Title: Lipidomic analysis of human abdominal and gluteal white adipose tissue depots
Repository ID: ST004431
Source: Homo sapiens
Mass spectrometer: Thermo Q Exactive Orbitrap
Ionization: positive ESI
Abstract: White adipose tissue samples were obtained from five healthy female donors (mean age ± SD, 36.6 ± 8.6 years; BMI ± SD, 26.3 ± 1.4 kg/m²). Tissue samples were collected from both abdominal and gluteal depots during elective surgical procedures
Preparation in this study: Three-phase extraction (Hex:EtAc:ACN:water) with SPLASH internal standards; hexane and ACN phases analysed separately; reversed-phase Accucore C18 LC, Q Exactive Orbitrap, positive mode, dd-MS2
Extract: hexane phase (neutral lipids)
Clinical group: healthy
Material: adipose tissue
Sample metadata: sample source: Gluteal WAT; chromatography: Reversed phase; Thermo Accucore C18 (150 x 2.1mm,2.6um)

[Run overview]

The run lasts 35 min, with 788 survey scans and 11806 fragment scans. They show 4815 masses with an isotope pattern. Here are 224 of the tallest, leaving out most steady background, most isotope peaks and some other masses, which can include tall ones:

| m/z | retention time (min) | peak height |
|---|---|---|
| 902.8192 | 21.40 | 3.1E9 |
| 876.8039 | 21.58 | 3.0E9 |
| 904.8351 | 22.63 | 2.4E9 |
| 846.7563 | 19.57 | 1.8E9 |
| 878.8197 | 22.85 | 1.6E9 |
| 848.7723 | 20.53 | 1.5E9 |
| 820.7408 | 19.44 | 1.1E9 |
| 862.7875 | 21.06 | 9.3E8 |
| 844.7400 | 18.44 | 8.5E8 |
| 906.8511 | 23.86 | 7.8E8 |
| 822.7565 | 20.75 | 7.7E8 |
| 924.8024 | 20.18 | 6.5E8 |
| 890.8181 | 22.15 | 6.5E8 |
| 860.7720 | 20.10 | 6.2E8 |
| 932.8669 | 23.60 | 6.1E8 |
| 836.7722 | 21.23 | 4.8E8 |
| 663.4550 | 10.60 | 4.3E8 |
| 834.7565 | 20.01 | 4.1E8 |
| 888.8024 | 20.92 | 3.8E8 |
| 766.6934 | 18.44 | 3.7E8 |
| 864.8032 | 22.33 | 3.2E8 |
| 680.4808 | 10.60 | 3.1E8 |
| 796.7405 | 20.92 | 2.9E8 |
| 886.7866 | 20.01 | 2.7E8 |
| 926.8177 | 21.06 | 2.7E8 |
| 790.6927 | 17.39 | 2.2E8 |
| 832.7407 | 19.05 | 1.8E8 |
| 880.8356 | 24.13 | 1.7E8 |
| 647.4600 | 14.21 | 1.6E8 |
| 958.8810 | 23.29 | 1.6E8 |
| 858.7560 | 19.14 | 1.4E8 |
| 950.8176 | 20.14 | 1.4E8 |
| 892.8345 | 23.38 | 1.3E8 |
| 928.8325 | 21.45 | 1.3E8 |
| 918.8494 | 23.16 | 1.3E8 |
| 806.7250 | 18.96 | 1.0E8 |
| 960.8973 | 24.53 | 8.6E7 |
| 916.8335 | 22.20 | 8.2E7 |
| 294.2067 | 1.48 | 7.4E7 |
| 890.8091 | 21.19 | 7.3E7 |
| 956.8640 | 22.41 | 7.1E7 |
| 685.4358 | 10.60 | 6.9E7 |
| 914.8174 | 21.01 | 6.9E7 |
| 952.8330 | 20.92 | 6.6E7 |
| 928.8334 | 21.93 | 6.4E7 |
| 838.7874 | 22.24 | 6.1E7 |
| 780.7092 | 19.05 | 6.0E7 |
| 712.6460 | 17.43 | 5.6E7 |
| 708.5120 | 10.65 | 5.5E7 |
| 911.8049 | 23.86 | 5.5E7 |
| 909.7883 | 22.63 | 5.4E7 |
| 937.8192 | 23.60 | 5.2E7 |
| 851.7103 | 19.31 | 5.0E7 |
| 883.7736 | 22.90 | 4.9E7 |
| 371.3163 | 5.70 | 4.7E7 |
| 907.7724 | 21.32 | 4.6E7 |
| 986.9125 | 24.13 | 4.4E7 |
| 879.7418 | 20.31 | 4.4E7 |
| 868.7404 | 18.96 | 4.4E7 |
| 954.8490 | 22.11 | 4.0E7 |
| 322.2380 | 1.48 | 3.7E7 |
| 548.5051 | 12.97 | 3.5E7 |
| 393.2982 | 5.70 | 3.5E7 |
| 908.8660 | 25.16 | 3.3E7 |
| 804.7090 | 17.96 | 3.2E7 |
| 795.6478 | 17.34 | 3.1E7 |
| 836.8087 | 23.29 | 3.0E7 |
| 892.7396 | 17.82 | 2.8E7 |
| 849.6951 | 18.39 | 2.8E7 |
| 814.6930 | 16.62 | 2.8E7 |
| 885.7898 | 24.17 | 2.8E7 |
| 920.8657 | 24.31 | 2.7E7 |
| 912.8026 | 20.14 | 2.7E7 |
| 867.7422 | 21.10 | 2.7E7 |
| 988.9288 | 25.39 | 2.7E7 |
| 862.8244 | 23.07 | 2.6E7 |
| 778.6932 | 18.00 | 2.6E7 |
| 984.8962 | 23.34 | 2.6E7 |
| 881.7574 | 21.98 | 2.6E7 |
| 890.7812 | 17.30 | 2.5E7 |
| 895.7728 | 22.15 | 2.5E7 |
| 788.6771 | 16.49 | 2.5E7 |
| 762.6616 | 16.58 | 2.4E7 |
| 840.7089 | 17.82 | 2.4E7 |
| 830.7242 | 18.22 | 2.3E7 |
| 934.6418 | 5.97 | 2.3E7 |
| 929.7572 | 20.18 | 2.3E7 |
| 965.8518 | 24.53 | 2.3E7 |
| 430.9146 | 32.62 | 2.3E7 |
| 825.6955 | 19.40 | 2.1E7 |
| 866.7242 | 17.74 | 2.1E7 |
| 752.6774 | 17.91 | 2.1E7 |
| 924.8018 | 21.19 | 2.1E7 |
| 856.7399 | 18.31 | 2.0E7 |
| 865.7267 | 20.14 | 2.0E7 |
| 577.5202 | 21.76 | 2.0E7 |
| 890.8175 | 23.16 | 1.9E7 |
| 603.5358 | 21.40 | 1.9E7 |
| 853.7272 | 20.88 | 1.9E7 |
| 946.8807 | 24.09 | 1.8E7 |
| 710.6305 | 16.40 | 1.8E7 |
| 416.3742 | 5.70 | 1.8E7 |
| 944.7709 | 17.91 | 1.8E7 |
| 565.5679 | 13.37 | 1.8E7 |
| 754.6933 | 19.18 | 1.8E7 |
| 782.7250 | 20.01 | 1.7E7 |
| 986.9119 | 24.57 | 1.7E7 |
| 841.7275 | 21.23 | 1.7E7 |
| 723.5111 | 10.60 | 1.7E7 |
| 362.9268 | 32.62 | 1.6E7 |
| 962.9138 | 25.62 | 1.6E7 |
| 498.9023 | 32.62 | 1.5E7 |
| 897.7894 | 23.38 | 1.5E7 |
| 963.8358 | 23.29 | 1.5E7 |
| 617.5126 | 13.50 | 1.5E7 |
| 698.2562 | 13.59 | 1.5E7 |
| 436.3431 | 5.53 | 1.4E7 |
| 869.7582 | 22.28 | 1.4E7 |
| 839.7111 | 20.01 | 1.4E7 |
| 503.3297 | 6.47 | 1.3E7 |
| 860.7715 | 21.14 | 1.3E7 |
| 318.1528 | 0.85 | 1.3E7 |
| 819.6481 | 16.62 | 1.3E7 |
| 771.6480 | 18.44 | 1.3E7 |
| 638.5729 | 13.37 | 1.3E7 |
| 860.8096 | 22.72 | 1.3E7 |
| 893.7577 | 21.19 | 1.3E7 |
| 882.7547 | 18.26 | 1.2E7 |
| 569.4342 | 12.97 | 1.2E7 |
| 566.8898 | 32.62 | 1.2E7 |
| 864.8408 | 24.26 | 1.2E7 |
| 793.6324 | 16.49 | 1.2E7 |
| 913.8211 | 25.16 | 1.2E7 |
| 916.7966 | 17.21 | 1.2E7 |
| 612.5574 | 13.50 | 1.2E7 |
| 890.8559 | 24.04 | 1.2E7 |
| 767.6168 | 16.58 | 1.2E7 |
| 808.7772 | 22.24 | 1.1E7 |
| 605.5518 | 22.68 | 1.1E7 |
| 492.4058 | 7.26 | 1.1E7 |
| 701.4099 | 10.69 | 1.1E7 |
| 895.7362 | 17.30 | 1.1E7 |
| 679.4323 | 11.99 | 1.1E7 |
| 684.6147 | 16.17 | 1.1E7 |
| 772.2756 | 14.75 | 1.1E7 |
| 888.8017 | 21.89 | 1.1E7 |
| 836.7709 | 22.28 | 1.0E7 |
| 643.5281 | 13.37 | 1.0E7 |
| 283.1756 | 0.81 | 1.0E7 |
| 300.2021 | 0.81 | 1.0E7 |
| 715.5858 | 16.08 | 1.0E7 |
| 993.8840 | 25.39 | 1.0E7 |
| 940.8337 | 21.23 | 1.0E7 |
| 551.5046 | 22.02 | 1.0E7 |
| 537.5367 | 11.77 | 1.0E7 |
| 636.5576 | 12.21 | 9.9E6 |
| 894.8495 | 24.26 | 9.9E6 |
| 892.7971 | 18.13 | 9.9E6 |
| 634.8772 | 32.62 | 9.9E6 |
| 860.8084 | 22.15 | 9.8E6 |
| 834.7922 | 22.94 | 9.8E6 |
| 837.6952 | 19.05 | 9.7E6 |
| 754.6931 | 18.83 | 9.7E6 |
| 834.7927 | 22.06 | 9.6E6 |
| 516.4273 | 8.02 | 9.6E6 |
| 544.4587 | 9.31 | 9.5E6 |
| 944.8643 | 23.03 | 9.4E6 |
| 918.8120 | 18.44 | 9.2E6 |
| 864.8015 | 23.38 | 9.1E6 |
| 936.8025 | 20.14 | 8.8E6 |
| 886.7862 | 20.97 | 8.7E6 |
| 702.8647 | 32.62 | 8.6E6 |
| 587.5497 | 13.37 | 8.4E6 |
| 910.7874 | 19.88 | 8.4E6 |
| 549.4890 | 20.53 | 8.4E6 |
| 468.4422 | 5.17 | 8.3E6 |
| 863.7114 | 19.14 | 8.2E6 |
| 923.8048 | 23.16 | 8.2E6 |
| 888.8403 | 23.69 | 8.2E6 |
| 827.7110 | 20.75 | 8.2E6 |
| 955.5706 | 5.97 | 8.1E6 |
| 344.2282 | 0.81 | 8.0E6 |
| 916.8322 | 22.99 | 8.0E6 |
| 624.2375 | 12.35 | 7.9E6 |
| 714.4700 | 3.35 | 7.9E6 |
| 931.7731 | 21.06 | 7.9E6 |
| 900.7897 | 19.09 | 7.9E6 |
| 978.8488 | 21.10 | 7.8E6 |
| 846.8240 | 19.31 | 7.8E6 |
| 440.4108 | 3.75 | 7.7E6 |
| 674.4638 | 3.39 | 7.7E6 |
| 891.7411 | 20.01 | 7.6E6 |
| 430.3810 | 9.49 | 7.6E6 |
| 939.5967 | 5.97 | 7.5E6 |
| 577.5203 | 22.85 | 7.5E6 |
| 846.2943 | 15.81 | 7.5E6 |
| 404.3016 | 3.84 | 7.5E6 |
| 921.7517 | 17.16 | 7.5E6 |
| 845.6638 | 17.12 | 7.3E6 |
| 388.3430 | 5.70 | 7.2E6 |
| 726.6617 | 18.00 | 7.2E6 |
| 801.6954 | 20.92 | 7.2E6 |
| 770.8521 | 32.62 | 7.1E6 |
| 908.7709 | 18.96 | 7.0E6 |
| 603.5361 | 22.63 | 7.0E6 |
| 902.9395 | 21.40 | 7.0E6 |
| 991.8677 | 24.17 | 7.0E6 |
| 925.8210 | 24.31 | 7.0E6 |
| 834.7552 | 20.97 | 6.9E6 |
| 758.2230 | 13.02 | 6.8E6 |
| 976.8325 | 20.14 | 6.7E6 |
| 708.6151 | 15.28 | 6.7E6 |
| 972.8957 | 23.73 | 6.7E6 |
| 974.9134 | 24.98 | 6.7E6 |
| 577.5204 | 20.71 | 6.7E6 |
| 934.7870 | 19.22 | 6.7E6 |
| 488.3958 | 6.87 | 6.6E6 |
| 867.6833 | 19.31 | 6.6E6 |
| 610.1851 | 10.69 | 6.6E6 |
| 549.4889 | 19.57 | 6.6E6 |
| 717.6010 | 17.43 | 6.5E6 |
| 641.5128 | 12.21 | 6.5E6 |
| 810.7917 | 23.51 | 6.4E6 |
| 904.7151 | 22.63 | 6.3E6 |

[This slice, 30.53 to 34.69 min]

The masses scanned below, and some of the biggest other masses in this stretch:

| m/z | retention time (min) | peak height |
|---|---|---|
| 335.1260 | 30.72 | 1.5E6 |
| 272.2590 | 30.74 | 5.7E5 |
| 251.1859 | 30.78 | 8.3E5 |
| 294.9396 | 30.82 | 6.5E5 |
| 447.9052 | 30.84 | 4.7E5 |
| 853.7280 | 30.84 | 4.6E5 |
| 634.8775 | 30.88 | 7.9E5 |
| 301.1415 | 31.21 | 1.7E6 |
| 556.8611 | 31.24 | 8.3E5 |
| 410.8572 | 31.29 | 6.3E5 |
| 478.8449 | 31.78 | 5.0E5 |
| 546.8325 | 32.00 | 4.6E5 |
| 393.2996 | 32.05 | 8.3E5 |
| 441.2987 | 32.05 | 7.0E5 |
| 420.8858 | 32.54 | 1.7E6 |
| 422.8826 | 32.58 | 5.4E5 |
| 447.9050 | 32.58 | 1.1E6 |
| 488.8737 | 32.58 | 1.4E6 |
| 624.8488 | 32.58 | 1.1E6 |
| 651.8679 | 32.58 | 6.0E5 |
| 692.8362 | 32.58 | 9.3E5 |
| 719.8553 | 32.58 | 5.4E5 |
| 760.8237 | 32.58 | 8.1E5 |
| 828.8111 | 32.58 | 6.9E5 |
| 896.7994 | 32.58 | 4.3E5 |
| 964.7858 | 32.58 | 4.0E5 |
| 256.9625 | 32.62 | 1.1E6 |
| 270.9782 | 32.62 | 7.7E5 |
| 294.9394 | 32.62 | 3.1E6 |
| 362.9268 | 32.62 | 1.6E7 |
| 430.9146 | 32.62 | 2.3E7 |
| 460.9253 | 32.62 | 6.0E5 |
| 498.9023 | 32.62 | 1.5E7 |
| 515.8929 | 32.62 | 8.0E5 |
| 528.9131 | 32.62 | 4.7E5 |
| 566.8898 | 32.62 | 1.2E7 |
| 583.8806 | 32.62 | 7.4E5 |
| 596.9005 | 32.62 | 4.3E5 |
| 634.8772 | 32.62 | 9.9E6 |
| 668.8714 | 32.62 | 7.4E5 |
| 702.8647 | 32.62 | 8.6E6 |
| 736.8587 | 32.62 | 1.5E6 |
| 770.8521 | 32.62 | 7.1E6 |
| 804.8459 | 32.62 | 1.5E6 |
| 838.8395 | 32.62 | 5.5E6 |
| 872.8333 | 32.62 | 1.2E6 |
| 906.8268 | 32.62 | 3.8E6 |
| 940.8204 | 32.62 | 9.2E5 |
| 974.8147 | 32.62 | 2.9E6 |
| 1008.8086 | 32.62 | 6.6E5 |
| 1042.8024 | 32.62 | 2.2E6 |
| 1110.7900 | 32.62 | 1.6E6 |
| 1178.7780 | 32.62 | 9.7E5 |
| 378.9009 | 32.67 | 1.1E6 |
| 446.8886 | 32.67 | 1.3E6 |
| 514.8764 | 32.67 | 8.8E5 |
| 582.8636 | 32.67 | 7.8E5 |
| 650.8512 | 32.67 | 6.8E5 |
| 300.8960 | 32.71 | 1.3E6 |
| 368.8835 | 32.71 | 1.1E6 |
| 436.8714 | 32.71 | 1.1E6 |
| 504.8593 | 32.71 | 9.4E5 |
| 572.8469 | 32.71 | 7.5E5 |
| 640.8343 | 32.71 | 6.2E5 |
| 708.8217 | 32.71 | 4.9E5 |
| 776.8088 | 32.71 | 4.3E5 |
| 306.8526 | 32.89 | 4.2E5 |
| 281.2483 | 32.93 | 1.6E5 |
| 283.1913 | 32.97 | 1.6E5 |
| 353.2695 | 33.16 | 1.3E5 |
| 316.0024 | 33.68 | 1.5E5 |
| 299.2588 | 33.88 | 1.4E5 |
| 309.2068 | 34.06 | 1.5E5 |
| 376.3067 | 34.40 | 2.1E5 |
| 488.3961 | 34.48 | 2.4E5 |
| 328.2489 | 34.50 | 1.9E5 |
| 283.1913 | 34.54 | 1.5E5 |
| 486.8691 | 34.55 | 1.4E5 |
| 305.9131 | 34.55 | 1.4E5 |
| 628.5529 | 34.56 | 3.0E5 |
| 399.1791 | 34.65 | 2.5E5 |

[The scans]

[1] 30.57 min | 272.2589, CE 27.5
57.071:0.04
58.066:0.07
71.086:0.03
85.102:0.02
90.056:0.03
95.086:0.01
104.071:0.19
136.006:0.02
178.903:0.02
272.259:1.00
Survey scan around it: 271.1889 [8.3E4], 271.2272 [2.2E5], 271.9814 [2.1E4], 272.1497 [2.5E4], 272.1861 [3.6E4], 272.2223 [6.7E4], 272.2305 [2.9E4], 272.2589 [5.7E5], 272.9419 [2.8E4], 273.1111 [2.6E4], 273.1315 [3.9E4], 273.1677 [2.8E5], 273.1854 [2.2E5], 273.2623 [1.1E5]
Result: Tentatively 2-(Dodecyldimethylammonio)acetate, CCCCCCCCCCCC[N+](C)(C)CC(=O)[O-] or a related isomer (C16H33NO2, [M+H]+). Estimated probability 0.70. Likely class: Carboxylic acids and derivatives.
Assigned peaks: m/z 272.259 precursor | m/z 104.071 C4H10NO2+ | m/z 95.086 C7H11+ | m/z 90.056 C3H8NO2+ | m/z 85.102 C6H13+ | m/z 71.086 C5H11+ | m/z 58.066 C3H8N+ | m/z 57.071 C4H9+

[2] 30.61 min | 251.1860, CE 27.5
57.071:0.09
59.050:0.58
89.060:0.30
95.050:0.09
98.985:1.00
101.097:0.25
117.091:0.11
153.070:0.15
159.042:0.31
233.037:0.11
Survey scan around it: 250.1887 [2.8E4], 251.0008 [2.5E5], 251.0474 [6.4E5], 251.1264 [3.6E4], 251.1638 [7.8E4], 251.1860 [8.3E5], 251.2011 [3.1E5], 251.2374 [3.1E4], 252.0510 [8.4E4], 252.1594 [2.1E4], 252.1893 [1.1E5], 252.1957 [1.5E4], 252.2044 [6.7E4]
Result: Likely formula C12H26O5 ([M+H]+, ion C12H27O5+). The spectrum may be mixed.

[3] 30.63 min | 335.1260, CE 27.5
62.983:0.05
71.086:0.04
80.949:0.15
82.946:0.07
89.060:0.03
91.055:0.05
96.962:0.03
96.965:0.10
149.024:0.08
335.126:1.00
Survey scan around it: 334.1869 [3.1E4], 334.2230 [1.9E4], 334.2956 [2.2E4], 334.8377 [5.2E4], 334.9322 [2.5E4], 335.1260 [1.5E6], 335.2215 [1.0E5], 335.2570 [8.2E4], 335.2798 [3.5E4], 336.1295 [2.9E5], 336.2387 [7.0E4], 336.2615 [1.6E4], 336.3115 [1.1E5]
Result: Ion formula C19H20NaO4+; adduct and structure open. This ion alone may not settle the call.

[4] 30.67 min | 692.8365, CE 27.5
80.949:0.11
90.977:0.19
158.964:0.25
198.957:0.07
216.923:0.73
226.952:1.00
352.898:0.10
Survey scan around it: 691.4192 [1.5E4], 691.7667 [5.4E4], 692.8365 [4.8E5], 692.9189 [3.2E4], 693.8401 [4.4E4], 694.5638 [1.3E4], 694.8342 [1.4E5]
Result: Reads as inorganic or metal-containing ion. Estimated probability 0.80.

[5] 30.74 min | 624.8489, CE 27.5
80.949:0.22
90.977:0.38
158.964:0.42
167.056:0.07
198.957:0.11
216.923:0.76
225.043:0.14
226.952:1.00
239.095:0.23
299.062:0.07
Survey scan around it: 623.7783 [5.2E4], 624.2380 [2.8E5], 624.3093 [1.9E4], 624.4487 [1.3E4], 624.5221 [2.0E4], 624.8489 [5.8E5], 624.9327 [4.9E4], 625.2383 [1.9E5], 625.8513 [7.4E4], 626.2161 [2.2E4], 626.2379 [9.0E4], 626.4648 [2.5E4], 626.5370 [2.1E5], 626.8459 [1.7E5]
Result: Reads as inorganic or metal-containing ion. Estimated probability 0.80.

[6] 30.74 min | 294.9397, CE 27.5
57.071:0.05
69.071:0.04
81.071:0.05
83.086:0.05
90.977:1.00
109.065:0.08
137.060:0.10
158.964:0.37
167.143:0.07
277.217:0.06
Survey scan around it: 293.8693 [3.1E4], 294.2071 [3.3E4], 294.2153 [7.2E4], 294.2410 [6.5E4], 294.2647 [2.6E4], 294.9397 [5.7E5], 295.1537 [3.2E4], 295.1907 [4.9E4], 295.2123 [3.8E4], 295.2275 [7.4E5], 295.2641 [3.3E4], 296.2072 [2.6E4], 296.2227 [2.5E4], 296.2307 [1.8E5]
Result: Reads as salt cluster ion. This scan alone may not settle the call. Estimated probability 0.78. The spectrum may be mixed.

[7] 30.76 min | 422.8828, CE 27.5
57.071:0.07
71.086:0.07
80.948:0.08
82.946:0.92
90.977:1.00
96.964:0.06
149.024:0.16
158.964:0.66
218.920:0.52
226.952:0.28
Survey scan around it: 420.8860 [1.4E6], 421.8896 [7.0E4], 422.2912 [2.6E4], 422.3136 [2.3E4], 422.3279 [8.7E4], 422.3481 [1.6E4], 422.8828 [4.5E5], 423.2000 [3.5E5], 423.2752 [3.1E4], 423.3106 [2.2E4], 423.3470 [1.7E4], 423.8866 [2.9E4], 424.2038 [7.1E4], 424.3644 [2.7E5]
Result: Reads as inorganic or metal-containing ion. Estimated probability 0.80. The spectrum may be mixed.

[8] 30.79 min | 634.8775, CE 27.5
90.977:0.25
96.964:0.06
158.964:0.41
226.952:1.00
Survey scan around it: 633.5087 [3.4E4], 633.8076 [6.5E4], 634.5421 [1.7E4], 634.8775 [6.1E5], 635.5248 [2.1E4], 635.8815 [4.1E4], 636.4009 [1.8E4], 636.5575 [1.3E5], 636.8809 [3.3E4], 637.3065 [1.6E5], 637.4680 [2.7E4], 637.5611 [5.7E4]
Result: Reads as salt cluster ion. Estimated probability 0.80.

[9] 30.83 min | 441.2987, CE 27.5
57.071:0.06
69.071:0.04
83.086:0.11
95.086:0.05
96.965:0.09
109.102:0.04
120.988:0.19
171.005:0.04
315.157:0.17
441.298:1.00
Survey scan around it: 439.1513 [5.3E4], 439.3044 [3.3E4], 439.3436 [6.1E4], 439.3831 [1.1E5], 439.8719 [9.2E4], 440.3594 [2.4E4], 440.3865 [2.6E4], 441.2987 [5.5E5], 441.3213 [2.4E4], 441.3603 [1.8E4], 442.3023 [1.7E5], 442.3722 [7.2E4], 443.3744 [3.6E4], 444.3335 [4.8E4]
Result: Best ion formula, uncertain: C26H42NaO4+.

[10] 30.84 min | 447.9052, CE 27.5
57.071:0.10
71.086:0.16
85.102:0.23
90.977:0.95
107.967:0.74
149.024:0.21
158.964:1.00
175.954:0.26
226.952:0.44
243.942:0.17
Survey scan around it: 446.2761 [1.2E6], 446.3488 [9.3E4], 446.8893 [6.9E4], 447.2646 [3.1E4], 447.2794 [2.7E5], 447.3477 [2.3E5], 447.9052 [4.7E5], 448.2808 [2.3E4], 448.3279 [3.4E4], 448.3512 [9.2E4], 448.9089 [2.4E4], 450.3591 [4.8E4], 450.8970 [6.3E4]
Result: Reads as inorganic or metal-containing ion. Estimated probability 0.80.

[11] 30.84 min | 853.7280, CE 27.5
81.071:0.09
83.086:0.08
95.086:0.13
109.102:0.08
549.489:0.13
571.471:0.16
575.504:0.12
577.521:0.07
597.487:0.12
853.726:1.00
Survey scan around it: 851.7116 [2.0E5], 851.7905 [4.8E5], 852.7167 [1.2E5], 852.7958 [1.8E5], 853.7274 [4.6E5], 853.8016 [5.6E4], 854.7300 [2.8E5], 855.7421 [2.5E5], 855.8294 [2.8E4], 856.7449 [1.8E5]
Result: Best ion formula, uncertain: C53H98NaO6+.
Assigned peaks: m/z 853.726 precursor | m/z 597.487 C37H66NaO4+ | m/z 575.504 C35H68NaO4+ | m/z 571.471 C35H64NaO4+ | m/z 109.102 C8H13+ | m/z 95.086 C7H11+ | m/z 83.086 C6H11+ | m/z 81.071 C6H9+

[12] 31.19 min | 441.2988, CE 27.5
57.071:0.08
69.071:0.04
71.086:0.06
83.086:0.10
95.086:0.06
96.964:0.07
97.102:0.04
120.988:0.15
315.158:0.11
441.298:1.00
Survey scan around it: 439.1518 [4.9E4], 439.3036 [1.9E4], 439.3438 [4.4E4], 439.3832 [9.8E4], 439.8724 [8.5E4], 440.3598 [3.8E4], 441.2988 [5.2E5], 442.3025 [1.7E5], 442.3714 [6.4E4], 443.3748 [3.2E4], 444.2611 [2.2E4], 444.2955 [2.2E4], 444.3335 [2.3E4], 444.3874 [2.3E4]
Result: Best ion formula, uncertain: C26H42NaO4+. Estimated probability 0.65.
Assigned peaks: m/z 441.298 precursor | m/z 315.158 C17H24NaO4+ | m/z 97.102 C7H13+ | m/z 95.086 C7H11+ | m/z 83.086 C6H11+ | m/z 71.086 C5H11+ | m/z 69.071 C5H9+ | m/z 57.071 C4H9+

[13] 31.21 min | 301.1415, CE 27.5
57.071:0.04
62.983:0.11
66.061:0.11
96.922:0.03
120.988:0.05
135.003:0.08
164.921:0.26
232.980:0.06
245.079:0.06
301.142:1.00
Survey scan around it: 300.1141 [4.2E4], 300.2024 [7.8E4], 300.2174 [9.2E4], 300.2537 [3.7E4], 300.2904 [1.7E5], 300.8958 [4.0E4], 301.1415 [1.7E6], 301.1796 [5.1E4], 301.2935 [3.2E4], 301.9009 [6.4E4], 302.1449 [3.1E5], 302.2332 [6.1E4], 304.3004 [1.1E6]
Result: Best ion formula, uncertain: C16H22NaO4+.

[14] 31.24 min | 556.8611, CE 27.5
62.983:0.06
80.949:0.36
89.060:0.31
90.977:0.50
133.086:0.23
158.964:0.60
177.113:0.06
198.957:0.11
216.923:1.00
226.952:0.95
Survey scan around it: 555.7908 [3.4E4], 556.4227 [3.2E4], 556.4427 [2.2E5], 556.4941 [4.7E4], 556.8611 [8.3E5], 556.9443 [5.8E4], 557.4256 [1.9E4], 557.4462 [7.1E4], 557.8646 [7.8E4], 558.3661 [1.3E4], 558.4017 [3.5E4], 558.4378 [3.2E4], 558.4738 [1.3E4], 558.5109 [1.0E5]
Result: Reads as inorganic or metal-containing ion. Estimated probability 0.80.

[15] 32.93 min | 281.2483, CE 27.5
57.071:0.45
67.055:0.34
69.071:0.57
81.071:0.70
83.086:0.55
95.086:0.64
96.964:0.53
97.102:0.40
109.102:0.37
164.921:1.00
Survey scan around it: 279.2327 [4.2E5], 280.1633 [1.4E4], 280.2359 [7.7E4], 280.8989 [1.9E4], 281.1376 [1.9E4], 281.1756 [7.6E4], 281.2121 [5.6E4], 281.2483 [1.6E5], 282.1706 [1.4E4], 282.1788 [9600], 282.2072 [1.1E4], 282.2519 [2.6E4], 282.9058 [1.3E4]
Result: Ion formula C18H33O2+; adduct and structure open. Estimated probability 1.00. Likely class: Fatty Acyls. The spectrum may be mixed.
Assigned peaks: m/z 109.102 C8H13+ | m/z 97.102 C7H13+ | m/z 95.086 C7H11+ | m/z 83.086 C6H11+ | m/z 81.071 C6H9+ | m/z 69.071 C5H9+ | m/z 67.055 C5H7+ | m/z 57.071 C4H9+

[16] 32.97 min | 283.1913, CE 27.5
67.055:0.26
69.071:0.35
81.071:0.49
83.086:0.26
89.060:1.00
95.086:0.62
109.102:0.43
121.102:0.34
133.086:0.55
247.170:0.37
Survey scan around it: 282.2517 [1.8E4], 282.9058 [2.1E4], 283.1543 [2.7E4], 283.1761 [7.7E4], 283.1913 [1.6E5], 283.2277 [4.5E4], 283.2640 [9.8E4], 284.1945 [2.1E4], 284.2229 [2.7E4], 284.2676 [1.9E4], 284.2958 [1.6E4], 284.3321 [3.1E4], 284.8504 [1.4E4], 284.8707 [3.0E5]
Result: Likely formula C16H26O4 ([M+H]+, ion C16H27O4+). Estimated probability 0.79. The spectrum may be mixed.
Assigned peaks: m/z 247.170 C16H23O2+ | m/z 109.102 C8H13+ | m/z 95.086 C7H11+ | m/z 83.086 C6H11+ | m/z 81.071 C6H9+ | m/z 69.071 C5H9+ | m/z 67.055 C5H7+

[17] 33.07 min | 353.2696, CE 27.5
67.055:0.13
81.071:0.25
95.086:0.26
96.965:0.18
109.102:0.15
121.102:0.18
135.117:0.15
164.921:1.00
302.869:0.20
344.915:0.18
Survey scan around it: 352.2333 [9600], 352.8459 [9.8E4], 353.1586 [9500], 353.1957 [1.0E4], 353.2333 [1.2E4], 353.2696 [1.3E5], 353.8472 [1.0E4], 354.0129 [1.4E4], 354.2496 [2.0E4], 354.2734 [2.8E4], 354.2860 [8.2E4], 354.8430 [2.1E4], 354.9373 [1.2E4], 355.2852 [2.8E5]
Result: Best ion formula, uncertain: C21H37O4+. Estimated probability 0.80. The spectrum may be mixed.
Assigned peaks: m/z 109.102 C8H13+ | m/z 95.086 C7H11+ | m/z 81.071 C6H9+ | m/z 67.055 C5H7+

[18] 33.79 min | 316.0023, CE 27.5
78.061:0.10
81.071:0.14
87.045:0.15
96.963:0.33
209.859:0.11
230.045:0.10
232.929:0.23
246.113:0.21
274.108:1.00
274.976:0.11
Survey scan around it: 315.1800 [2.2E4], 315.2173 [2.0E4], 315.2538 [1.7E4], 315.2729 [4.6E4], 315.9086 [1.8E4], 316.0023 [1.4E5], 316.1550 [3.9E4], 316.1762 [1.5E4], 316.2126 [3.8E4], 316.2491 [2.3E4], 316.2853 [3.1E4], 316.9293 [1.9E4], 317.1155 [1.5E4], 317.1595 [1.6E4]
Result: By mass alone: 87.045 C4H7O2+, 81.071 C6H9+. The spectrum may be mixed.

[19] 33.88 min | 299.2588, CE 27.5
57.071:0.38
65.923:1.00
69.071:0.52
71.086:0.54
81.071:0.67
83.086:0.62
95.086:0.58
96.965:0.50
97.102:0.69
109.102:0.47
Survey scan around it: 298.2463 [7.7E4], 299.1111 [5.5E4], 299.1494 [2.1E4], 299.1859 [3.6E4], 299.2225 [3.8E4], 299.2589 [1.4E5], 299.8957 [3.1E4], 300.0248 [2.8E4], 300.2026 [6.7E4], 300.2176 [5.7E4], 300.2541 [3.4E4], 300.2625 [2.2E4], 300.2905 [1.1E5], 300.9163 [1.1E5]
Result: Ion formula C18H35O3+; adduct and structure open. Estimated probability 1.00. The spectrum may be mixed.
Assigned peaks: m/z 109.102 C8H13+ | m/z 97.102 C7H13+ | m/z 95.086 C7H11+ | m/z 83.086 C6H11+ | m/z 81.071 C6H9+ | m/z 71.086 C5H11+ | m/z 69.071 C5H9+ | m/z 57.071 C4H9+

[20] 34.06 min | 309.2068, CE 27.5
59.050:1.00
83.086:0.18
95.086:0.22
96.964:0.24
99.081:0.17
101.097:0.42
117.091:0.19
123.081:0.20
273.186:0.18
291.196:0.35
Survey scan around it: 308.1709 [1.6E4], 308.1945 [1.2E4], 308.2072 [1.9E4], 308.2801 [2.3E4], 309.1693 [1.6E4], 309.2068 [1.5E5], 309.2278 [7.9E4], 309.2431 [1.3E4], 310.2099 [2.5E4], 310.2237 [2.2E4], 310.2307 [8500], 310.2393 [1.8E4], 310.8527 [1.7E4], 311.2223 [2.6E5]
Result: Best ion formula, uncertain: C18H29O4+. Estimated probability 0.69.
Assigned peaks: m/z 291.196 C18H27O3+ | m/z 273.186 C18H25O2+ | m/z 123.081 C8H11O+ | m/z 117.091 C6H13O2+ | m/z 101.097 C6H13O+ | m/z 99.081 C6H11O+ | m/z 95.086 C7H11+ | m/z 83.086 C6H11+ | m/z 59.050 C3H7O+

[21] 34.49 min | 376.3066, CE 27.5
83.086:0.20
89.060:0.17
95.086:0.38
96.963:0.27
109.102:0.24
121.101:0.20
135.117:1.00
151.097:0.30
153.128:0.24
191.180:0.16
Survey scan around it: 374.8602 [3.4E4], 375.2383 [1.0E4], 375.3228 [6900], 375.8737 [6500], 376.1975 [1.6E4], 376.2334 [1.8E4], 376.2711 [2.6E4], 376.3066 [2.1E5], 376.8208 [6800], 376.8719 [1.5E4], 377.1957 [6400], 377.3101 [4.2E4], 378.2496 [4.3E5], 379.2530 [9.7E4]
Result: Best ion formula, uncertain: C20H42NO5+. Estimated probability 0.67.
Assigned peaks: m/z 191.180 C14H23+ | m/z 153.128 C10H17O+ | m/z 151.097 C6H15O4+ | m/z 109.102 C8H13+ | m/z 95.086 C7H11+ | m/z 83.086 C6H11+

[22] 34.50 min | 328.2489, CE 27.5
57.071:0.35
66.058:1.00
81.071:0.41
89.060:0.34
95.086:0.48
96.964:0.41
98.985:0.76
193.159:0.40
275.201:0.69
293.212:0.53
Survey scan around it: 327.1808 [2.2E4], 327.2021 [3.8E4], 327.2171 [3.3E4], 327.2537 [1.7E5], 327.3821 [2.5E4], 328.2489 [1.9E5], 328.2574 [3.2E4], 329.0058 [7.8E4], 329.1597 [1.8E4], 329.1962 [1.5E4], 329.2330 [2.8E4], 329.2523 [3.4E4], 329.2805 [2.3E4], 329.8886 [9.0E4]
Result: Likely formula C18H30O4 ([M+NH4]+, ion C18H34NO4+). Estimated probability 0.94.
Assigned peaks: m/z 293.212 C18H29O3+ | m/z 275.201 C18H27O2+ | m/z 193.159 C13H21O+ | m/z 95.086 C7H11+ | m/z 81.071 C6H9+ | m/z 57.071 C4H9+

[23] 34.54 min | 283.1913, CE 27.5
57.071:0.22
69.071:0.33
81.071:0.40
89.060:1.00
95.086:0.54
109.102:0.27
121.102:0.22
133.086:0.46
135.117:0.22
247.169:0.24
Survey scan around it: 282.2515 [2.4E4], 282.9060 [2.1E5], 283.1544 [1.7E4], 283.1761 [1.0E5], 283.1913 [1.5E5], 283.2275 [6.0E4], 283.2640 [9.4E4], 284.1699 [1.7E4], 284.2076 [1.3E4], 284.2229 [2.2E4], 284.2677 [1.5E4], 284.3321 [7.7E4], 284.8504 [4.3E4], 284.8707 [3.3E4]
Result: Best ion formula, uncertain: C16H27O4+. Estimated probability 0.81. The spectrum may be mixed.
Assigned peaks: m/z 109.102 C8H13+ | m/z 95.086 C7H11+ | m/z 81.071 C6H9+ | m/z 69.071 C5H9+ | m/z 57.071 C4H9+

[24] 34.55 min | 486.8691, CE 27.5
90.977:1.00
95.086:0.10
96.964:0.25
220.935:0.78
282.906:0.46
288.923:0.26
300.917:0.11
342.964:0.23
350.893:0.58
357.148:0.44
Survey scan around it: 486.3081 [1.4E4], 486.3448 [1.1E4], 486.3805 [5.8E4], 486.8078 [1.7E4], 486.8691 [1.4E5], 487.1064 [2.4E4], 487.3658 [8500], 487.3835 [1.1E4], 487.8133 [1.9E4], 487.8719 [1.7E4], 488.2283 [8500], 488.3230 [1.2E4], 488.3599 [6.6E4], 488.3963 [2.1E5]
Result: Reads as inorganic or metal-containing ion. Estimated probability 0.80.

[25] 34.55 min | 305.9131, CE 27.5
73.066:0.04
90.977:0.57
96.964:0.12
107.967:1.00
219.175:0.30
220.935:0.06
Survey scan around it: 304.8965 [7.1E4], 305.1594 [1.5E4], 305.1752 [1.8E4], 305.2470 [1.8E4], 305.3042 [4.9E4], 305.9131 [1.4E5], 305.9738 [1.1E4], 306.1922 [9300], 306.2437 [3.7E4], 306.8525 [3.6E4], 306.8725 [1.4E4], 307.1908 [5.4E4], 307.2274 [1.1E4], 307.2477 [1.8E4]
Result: Reads as inorganic or metal-containing ion. Estimated probability 0.80.

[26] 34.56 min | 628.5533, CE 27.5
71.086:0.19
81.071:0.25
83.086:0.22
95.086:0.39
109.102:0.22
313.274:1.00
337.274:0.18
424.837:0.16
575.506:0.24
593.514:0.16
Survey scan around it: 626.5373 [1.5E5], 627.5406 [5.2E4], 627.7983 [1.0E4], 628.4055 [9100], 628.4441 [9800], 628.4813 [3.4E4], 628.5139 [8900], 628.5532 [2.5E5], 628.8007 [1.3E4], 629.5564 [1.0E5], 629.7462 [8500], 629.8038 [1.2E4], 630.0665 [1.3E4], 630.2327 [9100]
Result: Best ion formula, uncertain: C37H74NO6+.
Assigned peaks: m/z 575.506 C37H67O4+ | m/z 337.274 C21H37O3+ | m/z 313.274 C19H37O3+ | m/z 109.102 C8H13+ | m/z 95.086 C7H11+ | m/z 83.086 C6H11+ | m/z 81.071 C6H9+ | m/z 71.086 C5H11+

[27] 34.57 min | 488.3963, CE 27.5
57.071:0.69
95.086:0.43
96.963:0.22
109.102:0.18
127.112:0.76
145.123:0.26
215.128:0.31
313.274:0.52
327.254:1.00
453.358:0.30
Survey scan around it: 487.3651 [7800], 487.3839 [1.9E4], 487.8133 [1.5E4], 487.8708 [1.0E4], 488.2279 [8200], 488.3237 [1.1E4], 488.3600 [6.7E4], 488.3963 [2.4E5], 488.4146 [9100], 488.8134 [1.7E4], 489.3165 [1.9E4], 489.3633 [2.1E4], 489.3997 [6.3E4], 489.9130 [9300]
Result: Best ion formula, uncertain: C27H54NO6+.
Assigned peaks: m/z 453.358 C27H49O5+ | m/z 327.254 C19H35O4+ | m/z 215.128 C11H19O4+ | m/z 145.123 C8H17O2+ | m/z 127.112 C8H15O+ | m/z 109.102 C8H13+ | m/z 95.086 C7H11+ | m/z 57.071 C4H9+

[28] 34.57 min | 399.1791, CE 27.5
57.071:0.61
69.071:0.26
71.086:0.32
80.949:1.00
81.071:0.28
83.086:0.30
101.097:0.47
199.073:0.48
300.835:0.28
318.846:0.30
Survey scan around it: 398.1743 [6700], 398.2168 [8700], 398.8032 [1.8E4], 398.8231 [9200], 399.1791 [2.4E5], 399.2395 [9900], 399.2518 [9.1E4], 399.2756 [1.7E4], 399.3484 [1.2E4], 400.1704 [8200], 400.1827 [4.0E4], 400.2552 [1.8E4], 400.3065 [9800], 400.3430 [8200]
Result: Ion formula C18H32KO7+; adduct and structure open. Estimated probability 0.97. Likely class: Carboxylic acids and derivatives. This ion alone may not settle the call.
Assigned peaks: m/z 199.073 C8H16KO3+ | m/z 101.097 C6H13O+ | m/z 83.086 C6H11+ | m/z 81.071 C6H9+ | m/z 71.086 C5H11+ | m/z 69.071 C5H9+ | m/z 57.071 C4H9+

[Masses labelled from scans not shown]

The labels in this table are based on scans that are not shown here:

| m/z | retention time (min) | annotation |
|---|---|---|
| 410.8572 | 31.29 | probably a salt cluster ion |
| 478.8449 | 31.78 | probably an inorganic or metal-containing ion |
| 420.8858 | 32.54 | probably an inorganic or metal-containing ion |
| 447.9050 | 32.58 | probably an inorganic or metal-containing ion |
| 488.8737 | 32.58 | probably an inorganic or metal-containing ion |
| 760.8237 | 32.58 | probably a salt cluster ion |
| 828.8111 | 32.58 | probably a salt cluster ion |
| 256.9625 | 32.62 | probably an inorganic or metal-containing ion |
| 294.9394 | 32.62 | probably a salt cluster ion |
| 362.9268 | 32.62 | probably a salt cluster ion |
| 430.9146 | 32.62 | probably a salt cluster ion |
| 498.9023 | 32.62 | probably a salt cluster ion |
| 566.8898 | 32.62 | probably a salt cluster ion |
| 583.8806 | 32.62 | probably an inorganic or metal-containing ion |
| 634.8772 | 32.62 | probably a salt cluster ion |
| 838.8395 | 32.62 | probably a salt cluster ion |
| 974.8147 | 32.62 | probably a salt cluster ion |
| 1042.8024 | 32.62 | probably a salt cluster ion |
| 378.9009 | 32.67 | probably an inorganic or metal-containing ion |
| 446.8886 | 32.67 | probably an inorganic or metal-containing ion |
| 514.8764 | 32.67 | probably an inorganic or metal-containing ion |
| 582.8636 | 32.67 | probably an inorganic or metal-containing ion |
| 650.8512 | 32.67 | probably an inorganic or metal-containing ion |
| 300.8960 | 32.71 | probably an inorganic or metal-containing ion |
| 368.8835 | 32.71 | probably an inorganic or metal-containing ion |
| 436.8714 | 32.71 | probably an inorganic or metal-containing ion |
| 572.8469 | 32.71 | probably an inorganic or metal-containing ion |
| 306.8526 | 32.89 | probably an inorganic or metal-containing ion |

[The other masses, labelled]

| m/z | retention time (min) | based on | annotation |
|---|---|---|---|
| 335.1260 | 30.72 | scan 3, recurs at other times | probably C19H20NaO4+ (perhaps background, or a peak's tail) |
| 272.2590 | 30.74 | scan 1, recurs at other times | tentatively 2-(Dodecyldimethylammonio)acetate or an isomer, C16H33NO2 [M+H]+, usually a lab contaminant (perhaps background, or a peak's tail) |
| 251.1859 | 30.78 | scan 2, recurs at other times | probably C12H26O5 [M+H]+ (the spectrum may be mixed) (perhaps background, or a peak's tail) |
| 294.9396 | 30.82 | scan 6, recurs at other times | probably a salt cluster ion (perhaps background, or a peak's tail) |
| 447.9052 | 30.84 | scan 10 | probably an inorganic or metal-containing ion |
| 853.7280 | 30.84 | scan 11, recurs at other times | tentatively C53H98NaO6+ (perhaps background, or a peak's tail) |
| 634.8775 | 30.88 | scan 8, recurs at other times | probably a salt cluster ion (perhaps background, or a peak's tail) |
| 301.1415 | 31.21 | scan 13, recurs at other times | tentatively C16H22NaO4+ (perhaps background, or a peak's tail) |
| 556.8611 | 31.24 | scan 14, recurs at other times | probably an inorganic or metal-containing ion (perhaps background, or a peak's tail) |
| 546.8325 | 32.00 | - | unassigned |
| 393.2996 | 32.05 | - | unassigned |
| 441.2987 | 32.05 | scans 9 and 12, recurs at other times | tentatively C26H42NaO4+ (perhaps background, or a peak's tail) |
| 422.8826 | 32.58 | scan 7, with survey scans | probably an isotope peak of 420.8858 |
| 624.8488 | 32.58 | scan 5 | probably an inorganic or metal-containing ion |
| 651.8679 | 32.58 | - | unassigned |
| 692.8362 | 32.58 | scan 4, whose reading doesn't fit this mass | unassigned |
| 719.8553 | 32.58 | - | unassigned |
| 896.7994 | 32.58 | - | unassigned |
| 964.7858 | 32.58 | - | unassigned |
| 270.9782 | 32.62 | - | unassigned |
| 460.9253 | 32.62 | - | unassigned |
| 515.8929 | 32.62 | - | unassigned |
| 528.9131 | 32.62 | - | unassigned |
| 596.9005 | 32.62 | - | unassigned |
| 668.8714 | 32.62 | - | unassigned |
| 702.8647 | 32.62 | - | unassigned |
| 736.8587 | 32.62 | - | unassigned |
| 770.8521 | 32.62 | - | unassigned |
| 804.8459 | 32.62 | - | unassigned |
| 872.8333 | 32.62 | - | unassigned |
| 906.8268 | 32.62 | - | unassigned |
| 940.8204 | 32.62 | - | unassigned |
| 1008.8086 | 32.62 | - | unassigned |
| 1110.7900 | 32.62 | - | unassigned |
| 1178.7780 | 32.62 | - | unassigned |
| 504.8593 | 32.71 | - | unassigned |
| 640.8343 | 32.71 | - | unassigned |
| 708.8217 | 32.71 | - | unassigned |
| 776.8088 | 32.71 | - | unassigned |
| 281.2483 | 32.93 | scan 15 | C18H33O2+ (the spectrum may be mixed) |
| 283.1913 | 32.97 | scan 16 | probably C16H26O4 [M+H]+ (the spectrum may be mixed) |
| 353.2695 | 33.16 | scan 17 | tentatively C21H37O4+ (the spectrum may be mixed) |
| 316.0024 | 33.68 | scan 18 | unassigned |
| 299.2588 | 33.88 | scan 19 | C18H35O3+ (the spectrum may be mixed) |
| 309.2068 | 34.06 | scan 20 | tentatively C18H29O4+ |
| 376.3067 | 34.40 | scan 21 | tentatively C20H42NO5+ |
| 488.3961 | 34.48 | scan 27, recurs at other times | tentatively C27H54NO6+ (perhaps background, or a peak's tail) |
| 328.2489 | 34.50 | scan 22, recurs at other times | probably C18H30O4 [M+NH4]+ (perhaps background, or a peak's tail) |
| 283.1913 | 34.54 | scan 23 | tentatively C16H27O4+ (the spectrum may be mixed) |
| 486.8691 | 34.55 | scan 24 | probably an inorganic or metal-containing ion |
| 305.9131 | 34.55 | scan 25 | probably an inorganic or metal-containing ion |
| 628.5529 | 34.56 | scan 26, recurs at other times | tentatively C37H74NO6+ (perhaps background, or a peak's tail) |
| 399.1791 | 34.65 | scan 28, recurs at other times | probably C18H32KO7+ (perhaps background, or a peak's tail) |